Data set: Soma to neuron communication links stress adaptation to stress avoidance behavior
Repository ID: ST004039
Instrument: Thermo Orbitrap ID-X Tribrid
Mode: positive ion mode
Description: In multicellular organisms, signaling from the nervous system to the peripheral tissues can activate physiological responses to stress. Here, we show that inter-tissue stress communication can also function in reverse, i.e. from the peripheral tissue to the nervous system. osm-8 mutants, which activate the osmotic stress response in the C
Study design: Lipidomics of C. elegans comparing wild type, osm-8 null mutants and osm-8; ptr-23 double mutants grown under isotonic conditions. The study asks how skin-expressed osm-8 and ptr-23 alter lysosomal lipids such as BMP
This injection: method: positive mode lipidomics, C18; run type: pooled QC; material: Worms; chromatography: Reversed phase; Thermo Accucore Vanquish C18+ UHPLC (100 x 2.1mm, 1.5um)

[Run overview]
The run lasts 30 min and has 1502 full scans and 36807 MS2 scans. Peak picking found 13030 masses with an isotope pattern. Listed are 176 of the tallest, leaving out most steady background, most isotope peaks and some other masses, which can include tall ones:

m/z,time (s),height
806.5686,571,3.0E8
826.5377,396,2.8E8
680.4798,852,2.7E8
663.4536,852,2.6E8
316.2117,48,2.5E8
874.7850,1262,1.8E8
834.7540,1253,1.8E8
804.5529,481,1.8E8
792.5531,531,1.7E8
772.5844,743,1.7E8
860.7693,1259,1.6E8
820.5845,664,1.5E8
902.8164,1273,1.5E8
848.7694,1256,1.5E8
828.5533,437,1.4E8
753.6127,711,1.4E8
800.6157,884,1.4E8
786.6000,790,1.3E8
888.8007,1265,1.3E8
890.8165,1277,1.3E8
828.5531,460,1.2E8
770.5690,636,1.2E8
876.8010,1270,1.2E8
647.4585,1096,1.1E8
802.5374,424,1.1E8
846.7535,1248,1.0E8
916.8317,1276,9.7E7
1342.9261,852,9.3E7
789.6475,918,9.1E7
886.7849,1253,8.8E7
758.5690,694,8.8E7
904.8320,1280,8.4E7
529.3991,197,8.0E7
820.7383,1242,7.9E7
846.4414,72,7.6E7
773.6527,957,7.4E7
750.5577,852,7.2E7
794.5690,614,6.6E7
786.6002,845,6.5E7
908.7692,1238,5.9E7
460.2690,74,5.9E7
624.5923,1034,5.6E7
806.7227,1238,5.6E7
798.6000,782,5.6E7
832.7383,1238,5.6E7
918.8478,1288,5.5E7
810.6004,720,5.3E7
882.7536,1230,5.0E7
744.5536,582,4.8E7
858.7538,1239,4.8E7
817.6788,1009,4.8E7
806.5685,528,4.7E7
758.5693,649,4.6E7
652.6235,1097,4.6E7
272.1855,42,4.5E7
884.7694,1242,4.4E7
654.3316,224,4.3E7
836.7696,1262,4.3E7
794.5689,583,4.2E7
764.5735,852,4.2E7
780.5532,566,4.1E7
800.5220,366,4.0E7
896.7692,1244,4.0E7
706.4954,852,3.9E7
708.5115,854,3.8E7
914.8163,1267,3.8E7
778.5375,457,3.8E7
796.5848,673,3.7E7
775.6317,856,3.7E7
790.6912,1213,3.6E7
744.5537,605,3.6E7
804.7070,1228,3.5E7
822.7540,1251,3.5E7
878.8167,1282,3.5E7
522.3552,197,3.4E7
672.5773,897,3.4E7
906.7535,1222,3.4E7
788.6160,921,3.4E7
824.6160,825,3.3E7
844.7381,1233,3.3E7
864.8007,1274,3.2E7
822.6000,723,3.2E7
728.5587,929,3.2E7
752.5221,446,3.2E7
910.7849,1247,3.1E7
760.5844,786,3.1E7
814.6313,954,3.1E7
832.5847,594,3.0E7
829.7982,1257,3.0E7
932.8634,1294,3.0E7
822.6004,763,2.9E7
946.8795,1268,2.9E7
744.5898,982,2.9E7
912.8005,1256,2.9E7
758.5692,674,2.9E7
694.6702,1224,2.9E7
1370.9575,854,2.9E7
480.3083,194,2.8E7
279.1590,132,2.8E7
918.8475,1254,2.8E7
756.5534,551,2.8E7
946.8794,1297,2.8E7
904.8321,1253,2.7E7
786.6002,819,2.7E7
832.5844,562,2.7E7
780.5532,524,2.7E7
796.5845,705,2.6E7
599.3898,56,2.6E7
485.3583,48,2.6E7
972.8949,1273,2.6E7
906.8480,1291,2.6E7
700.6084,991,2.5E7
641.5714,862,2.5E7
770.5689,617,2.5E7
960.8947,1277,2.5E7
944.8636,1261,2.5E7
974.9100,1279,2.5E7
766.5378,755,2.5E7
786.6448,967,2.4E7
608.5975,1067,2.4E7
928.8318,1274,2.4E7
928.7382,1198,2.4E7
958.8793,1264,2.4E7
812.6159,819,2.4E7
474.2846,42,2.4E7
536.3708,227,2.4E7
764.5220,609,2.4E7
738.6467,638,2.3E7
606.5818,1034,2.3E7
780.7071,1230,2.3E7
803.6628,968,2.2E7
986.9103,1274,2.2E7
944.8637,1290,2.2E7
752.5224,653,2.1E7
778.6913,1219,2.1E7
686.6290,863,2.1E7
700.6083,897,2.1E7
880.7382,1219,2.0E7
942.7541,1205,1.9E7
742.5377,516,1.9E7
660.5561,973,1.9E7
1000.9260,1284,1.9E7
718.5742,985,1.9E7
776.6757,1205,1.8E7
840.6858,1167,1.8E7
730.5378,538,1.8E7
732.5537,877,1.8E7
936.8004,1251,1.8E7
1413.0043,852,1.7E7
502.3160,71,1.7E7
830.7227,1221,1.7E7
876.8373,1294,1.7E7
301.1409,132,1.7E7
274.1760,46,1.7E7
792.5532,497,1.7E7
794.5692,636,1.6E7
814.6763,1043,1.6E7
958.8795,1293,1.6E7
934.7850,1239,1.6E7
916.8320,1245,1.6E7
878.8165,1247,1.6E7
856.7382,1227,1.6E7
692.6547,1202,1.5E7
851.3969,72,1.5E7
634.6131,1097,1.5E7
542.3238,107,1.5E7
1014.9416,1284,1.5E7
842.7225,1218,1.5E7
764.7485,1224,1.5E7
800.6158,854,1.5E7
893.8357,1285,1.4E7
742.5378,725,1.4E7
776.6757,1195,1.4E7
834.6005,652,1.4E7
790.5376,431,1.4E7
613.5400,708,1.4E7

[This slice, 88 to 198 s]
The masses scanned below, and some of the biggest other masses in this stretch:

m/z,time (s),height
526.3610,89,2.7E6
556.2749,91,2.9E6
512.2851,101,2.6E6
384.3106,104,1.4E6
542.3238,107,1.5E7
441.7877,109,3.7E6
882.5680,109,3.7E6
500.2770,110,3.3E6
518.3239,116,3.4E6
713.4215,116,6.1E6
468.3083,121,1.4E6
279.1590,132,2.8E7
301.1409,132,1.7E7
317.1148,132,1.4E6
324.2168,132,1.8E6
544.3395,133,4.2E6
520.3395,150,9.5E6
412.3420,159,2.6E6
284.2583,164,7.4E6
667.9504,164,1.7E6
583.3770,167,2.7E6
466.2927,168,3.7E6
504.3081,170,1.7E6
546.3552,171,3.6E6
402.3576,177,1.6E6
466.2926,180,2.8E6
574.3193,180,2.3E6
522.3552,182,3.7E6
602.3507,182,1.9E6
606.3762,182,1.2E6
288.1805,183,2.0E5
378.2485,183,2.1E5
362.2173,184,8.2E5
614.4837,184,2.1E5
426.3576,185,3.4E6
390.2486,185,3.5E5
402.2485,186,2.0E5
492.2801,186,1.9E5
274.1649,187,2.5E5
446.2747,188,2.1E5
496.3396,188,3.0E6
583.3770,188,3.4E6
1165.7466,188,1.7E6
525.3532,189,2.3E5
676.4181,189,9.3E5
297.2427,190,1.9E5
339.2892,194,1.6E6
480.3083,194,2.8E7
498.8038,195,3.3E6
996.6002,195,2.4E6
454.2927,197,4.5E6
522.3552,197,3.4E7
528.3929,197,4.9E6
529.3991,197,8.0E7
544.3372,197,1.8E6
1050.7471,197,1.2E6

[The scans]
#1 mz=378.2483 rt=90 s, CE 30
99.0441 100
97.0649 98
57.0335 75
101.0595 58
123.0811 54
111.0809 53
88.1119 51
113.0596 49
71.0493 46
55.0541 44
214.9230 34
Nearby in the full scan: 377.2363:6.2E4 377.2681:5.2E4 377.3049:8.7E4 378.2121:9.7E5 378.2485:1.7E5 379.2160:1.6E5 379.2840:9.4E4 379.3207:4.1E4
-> Composition C18H36NO7+; not identified further. (p = 0.96).
Assigned peaks:
- 123.0811: C8H11O+
- 113.0596: C6H9O2+
- 111.0809: C7H11O+
- 101.0595: C5H9O2+
- 99.0441: C5H7O2+
- 97.0649: C6H9O+
- 88.1119: C5H14N+
- 71.0493: C4H7O+
- 57.0335: C3H5O+
- 55.0541: C4H7+

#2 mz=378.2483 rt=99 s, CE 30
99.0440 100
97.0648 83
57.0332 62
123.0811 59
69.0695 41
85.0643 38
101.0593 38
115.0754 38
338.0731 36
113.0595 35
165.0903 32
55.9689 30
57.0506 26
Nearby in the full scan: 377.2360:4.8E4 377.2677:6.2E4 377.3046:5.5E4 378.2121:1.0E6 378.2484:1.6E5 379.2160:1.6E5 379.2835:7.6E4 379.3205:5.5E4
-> C18H36NO7+; most likely C18H32O7 as [M+NH4]+. No structure assigned. (p = 0.88) The spectrum may be mixed.
Assigned peaks:
- 165.0903: C10H13O2+
- 123.0811: C8H11O+
- 115.0754: C6H11O2+
- 113.0595: C6H9O2+
- 101.0593: C5H9O2+
- 99.0440: C5H7O2+
- 97.0648: C6H9O+
- 85.0643: C5H9O+
- 69.0695: C5H9+
- 57.0332: C3H5O+

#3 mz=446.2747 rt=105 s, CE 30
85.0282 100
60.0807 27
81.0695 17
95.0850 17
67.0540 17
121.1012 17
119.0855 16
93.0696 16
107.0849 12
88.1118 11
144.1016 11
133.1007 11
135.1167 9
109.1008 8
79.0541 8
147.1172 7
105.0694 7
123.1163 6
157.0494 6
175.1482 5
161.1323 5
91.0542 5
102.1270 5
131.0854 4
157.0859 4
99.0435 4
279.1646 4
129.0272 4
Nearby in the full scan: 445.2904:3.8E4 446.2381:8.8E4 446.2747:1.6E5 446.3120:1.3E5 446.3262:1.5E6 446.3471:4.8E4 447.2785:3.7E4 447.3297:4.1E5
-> C22H40NO8+; most likely C22H39NO8 as [M+H]+. No structure assigned. (p = 0.90).
Assigned peaks:
- 175.1482: C13H19+
- 161.1323: C12H17+
- 157.0859: C8H13O3+
- 157.0494: C7H9O4+
- 147.1172: C11H15+
- 144.1016: C7H14NO2+
- 135.1167: C10H15+
- 133.1007: C10H13+
- 131.0854: C10H11+
- 123.1163: C9H15+
- 121.1012: C9H13+
- 119.0855: C9H11+
- 109.1008: C8H13+
- 107.0849: C8H11+
- 105.0694: C8H9+
- 102.1270: C6H16N+
- 99.0435: C5H7O2+
- 95.0850: C7H11+
- 93.0696: C7H9+
- 91.0542: C7H7+
- 88.1118: C5H14N+
- 85.0282: C4H5O2+
- 81.0695: C6H9+
- 79.0541: C6H7+
- 67.0540: C5H7+
- 60.0807: C3H10N+

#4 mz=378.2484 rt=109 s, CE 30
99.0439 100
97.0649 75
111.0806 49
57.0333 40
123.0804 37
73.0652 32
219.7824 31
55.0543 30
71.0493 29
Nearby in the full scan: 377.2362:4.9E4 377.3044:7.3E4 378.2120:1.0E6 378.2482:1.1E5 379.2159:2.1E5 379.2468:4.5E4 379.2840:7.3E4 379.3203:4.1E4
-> C18H36NO7+; most likely C18H32O7 as [M+NH4]+. No structure assigned. (p = 0.71) The spectrum may be mixed.
Assigned peaks:
- 123.0804: C8H11O+
- 111.0806: C7H11O+
- 99.0439: C5H7O2+
- 97.0649: C6H9O+
- 73.0652: C4H9O+
- 71.0493: C4H7O+
- 57.0333: C3H5O+
- 55.0543: C4H7+

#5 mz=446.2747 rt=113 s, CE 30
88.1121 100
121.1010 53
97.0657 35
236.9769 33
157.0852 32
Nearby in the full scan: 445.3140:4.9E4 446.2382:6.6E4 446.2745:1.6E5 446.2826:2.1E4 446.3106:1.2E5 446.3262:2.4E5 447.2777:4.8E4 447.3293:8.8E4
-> C22H40NO8+; most likely C22H39NO8 as [M+H]+. No structure assigned. (p = 0.84) Class: Fatty Acyls. A better scan would help confirm this. The spectrum may be mixed.
Assigned peaks:
- 157.0852: C8H13O3+
- 121.1010: C9H13+
- 88.1121: C5H14N+

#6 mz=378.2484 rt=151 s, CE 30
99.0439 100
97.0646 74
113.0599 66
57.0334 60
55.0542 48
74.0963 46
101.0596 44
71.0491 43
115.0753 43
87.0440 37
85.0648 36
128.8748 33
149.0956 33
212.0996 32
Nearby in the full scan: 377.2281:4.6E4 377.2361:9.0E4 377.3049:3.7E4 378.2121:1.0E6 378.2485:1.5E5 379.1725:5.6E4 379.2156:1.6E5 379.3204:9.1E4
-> Tentative composition C18H36NO7+. (p = 0.81) The spectrum may be mixed.
Assigned peaks:
- 149.0956: C10H13O+
- 115.0753: C6H11O2+
- 113.0599: C6H9O2+
- 101.0596: C5H9O2+
- 99.0439: C5H7O2+
- 97.0646: C6H9O+
- 87.0440: C4H7O2+
- 85.0648: C5H9O+
- 71.0491: C4H7O+
- 57.0334: C3H5O+
- 55.0542: C4H7+

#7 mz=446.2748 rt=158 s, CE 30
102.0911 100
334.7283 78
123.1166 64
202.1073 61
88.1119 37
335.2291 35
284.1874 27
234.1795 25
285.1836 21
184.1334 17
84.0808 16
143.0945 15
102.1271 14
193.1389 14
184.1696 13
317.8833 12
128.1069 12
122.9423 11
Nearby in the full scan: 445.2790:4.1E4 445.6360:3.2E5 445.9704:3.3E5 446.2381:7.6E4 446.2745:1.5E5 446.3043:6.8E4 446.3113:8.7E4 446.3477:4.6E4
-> Low-mass fragments fit 128.1069 C7H14NO+, 123.1166 C9H15+, 102.0911 C5H12NO+, 88.1119 C5H14N+, 84.0808 C5H10N+. Commonly read as 84.0808 (lysine or pipecolate immonium), though other structures fit. The spectrum may be mixed.

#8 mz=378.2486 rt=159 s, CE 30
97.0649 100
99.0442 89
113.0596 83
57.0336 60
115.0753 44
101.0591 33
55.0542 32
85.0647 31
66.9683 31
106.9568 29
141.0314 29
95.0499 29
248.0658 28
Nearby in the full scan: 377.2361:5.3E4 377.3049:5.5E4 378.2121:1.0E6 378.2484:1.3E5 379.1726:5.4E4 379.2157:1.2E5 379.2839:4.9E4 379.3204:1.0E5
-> C18H36NO7+; most likely C18H32O7 as [M+NH4]+. No structure assigned. (p = 0.88) The spectrum may be mixed.
Assigned peaks:
- 115.0753: C6H11O2+
- 113.0596: C6H9O2+
- 101.0591: C5H9O2+
- 99.0442: C5H7O2+
- 97.0649: C6H9O+
- 95.0499: C6H7O+
- 85.0647: C5H9O+
- 57.0336: C3H5O+
- 55.0542: C4H7+

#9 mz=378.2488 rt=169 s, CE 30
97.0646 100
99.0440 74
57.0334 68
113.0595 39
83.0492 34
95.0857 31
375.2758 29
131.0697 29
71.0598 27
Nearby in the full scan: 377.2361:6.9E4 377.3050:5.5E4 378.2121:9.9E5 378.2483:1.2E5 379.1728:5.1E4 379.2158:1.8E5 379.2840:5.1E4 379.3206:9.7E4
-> C18H36NO7+; most likely C18H32O7 as [M+NH4]+. No structure assigned. (p = 0.82) The spectrum may be mixed.
Assigned peaks:
- 131.0697: C6H11O3+
- 113.0595: C6H9O2+
- 99.0440: C5H7O2+
- 97.0646: C6H9O+
- 95.0857: C7H11+
- 83.0492: C5H7O+
- 57.0334: C3H5O+

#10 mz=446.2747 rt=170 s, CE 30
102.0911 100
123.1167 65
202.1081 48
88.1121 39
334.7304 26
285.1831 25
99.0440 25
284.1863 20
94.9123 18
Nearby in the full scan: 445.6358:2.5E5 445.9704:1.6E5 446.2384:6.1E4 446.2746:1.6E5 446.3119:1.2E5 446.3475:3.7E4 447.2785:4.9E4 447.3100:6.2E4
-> Low-mass fragments fit 123.1167 C9H15+, 102.0911 C5H12NO+, 99.0440 C5H7O2+, 88.1121 C5H14N+. The spectrum may be mixed.

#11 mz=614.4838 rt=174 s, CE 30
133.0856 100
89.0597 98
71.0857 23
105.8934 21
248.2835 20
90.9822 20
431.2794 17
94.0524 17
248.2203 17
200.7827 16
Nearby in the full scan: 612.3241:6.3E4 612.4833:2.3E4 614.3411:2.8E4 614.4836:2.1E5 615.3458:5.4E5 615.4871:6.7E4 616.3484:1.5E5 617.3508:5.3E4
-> C31H68NO10+; most likely C31H64O10 as [M+NH4]+. No structure assigned. (p = 0.75). Class: Organooxygen compounds.
Assigned peaks:
- 133.0856: C6H13O3+
- 89.0597: C4H9O2+
- 71.0857: C5H11+
Possible structures for C31H64O10 [M+NH4]+ (probability):
- CCCCCCCCCCCCCOCCOCCOCCOCCOCCOCCOCCOCCOCCO 43%
- CCCCCCCCOCCOCCOCCOCCOCCOCCOCCOCCOCCOCCCCC 5%
- other 52%

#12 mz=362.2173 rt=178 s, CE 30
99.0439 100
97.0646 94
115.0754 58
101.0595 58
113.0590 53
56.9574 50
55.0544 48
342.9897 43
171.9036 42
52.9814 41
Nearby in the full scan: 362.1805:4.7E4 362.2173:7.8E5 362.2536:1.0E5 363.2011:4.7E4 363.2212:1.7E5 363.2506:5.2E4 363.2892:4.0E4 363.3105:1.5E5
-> Composition C17H32NO7+; not identified further. (p = 0.97).
Assigned peaks:
- 115.0754: C6H11O2+
- 113.0590: C6H9O2+
- 101.0595: C5H9O2+
- 99.0439: C5H7O2+
- 97.0646: C6H9O+
- 55.0544: C4H7+
Possible structures for C17H28O7 [M+NH4]+ (probability):
- [6-oxo-6-(2-prop-2-enoyloxyethoxy)hexyl] 6-hydroxyhexanoate, C=CC(=O)OCCOC(=O)CCCCCOC(=O)CCCCCO 11%
- C=CC(=O)OCCCOC(C1COC(C)(C)O1)C1COC(C)(C)O1 4%
- other 85%

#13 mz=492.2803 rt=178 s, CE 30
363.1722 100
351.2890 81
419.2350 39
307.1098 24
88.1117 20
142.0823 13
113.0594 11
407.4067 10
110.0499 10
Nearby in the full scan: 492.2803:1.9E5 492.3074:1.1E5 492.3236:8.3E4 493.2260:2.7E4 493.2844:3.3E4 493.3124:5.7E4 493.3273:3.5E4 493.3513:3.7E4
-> Low-mass fragments fit 113.0594 C6H9O2+, 88.1117 C5H14N+. The spectrum may be mixed.

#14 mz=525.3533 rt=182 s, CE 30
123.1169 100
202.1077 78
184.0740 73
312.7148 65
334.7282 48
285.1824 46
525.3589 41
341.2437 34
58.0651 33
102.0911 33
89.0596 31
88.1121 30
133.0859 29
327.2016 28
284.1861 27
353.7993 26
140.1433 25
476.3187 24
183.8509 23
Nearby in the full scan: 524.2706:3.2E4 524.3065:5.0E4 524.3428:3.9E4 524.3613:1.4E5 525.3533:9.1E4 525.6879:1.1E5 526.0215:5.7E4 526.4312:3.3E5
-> Low-mass fragments fit 140.1433 C9H18N+, 133.0859 C6H13O3+, 123.1169 C9H15+, 102.0911 C5H12NO+, 89.0596 C4H9O2+, 88.1121 C5H14N+, 58.0651 C3H8N+. Commonly read as 133.0859 (polyethylene glycol unit), 89.0596 (polyethylene glycol unit), though other structures fit. The spectrum may be mixed.

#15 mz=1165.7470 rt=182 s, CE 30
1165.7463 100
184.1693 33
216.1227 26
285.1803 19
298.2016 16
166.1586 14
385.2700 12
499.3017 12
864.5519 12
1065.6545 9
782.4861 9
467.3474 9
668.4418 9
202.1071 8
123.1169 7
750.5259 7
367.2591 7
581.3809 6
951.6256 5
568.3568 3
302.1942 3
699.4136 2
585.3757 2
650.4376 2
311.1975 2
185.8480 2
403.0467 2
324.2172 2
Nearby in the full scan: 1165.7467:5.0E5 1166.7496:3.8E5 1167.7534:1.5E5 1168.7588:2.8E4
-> Low-mass fragments fit 166.1586 C11H20N+, 123.1169 C9H15+.

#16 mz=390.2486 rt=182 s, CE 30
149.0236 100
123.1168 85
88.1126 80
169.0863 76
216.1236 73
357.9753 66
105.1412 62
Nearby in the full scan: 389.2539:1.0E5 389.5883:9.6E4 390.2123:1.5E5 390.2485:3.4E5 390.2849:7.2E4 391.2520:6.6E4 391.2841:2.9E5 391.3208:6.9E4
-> Tentative composition C19H36NO7+. A better scan would help confirm this. (p = 0.73).
Assigned peaks:
- 216.1236: C10H18NO4+
- 169.0863: C9H13O3+
- 149.0236: C8H5O3+
- 123.1168: C9H15+
- 88.1126: C5H14N+

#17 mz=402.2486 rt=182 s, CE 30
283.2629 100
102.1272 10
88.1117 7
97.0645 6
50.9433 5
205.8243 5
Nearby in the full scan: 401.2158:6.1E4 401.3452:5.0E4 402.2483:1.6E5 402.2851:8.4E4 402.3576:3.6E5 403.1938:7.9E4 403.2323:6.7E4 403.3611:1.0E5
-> Tentative composition C20H36NO7+. Another ion of the same compound would help confirm this. (p = 0.75) The spectrum may be mixed.
Assigned peaks:
- 283.2629: C18H35O2+
- 102.1272: C6H16N+
- 97.0645: C6H9O+
- 88.1117: C5H14N+

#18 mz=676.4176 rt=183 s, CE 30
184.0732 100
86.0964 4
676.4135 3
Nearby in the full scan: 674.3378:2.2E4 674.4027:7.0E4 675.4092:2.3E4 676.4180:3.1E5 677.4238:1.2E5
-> Probably PC 26:3;O2, C34H62NO10P, as [M+H]+. (p = 0.87).
Assigned peaks:
- 676.4135: C34H63NO10P+ precursor
- 184.0732: C5H15NO4P+
- 86.0964: C5H12N+

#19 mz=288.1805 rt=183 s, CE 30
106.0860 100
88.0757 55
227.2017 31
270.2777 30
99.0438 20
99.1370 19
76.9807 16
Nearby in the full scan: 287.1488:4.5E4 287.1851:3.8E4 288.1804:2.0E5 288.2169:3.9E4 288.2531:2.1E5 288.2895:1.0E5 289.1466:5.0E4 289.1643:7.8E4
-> Composition C14H26NO5+; not identified further. A better scan would help confirm this. (p = 0.91) The spectrum may be mixed.
Assigned peaks:
- 106.0860: C4H12NO2+
- 99.0438: C5H7O2+
- 88.0757: C4H10NO+

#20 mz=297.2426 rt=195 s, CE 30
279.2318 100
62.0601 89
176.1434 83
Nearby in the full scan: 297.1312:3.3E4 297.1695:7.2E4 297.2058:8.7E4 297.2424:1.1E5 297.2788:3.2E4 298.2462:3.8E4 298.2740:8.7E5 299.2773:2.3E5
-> Tentative composition C18H33O3+. A better scan would help confirm this. Some main peaks are unassigned, so the spectrum may be mixed. The spectrum may be mixed.

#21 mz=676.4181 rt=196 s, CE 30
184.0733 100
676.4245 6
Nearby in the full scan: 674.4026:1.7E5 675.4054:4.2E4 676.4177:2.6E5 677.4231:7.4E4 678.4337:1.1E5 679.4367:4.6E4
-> Probably PC 26:3;O2, C34H62NO10P, as [M+H]+. (p = 0.87).
Assigned peaks:
- 676.4245: C34H63NO10P+ precursor
- 184.0733: C5H15NO4P+

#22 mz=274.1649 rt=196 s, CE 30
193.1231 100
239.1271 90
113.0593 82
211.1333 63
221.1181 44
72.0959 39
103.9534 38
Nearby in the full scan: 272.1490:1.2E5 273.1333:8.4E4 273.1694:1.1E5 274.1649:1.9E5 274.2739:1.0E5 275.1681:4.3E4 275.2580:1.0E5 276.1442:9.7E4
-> Composition C13H24NO5+; not identified further. A better scan would help confirm this. (p = 0.97).
Assigned peaks:
- 239.1271: C13H19O4+ (H2O + NH3 lost)
- 211.1333: C12H19O3+ (CH5NO2 lost)
- 113.0593: C6H9O2+

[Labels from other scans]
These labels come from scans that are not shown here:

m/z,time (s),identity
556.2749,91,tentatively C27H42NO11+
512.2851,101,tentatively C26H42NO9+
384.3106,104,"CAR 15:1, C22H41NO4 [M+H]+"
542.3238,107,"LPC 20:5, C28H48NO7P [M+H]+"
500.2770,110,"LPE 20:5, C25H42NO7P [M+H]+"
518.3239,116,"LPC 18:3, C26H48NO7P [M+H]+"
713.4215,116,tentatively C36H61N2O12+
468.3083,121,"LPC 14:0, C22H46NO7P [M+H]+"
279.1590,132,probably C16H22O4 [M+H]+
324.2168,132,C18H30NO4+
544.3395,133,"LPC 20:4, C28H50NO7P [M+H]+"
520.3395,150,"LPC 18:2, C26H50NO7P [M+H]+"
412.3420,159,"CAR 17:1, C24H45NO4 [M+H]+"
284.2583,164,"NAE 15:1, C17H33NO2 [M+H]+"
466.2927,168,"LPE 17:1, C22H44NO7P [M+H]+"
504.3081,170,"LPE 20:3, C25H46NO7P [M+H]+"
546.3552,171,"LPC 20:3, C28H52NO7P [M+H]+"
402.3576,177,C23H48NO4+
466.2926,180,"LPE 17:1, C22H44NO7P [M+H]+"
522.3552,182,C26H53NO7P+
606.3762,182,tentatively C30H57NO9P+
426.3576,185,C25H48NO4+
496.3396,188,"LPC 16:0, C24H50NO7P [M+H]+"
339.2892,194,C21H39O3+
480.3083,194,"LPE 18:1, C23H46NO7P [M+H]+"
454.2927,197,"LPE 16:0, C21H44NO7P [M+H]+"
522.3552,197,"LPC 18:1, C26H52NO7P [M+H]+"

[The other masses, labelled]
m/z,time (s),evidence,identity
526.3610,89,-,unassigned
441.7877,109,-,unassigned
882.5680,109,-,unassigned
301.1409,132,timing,probably [M+Na]+ of the molecule that gives 279.1590 (C16H22O4)
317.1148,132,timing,probably [M+K]+ of the molecule that gives 279.1590 (C16H22O4)
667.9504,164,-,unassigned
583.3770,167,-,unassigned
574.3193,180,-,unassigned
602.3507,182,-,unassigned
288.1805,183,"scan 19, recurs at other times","probably C14H26NO5+ (the spectrum may be mixed) (perhaps background, or a peak's tail)"
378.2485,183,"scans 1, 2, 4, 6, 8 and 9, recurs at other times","probably C18H32O7 [M+NH4]+ (the spectrum may be mixed) (perhaps background, or a peak's tail)"
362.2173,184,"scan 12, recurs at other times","C17H32NO7+ (perhaps background, or a peak's tail)"
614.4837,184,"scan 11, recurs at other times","probably C31H64O10 [M+NH4]+ (perhaps background, or a peak's tail)"
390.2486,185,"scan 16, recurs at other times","tentatively C19H36NO7+ (perhaps background, or a peak's tail)"
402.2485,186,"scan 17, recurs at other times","tentatively C20H36NO7+ (the spectrum may be mixed) (perhaps background, or a peak's tail)"
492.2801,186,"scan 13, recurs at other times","unassigned (perhaps background, or a peak's tail)"
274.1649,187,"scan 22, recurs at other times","probably C13H24NO5+ (perhaps background, or a peak's tail)"
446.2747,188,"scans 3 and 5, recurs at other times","probably C22H39NO8 [M+H]+ (perhaps background, or a peak's tail)"
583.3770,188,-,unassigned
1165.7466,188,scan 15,unassigned
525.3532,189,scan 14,unassigned
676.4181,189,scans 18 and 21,"likely PC 26:3;O2, C34H62NO10P [M+H]+"
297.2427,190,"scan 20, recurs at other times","tentatively C18H33O3+ (the spectrum may be mixed) (perhaps background, or a peak's tail)"
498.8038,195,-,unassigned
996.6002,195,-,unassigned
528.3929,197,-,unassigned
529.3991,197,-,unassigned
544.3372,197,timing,probably [M+Na]+ of the molecule that gives 522.3552 (LPC 18:1)
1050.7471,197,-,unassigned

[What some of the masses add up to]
- At 132 s, 3 masses probably come from one molecule, C16H22O4: 279.1590 [M+H]+, 301.1409 [M+Na]+ and 317.1148 [M+K]+.
- At 197 s, 2 masses probably come from one molecule, LPC 18:1 (C26H52NO7P): 522.3552 [M+H]+ and 544.3372 [M+Na]+.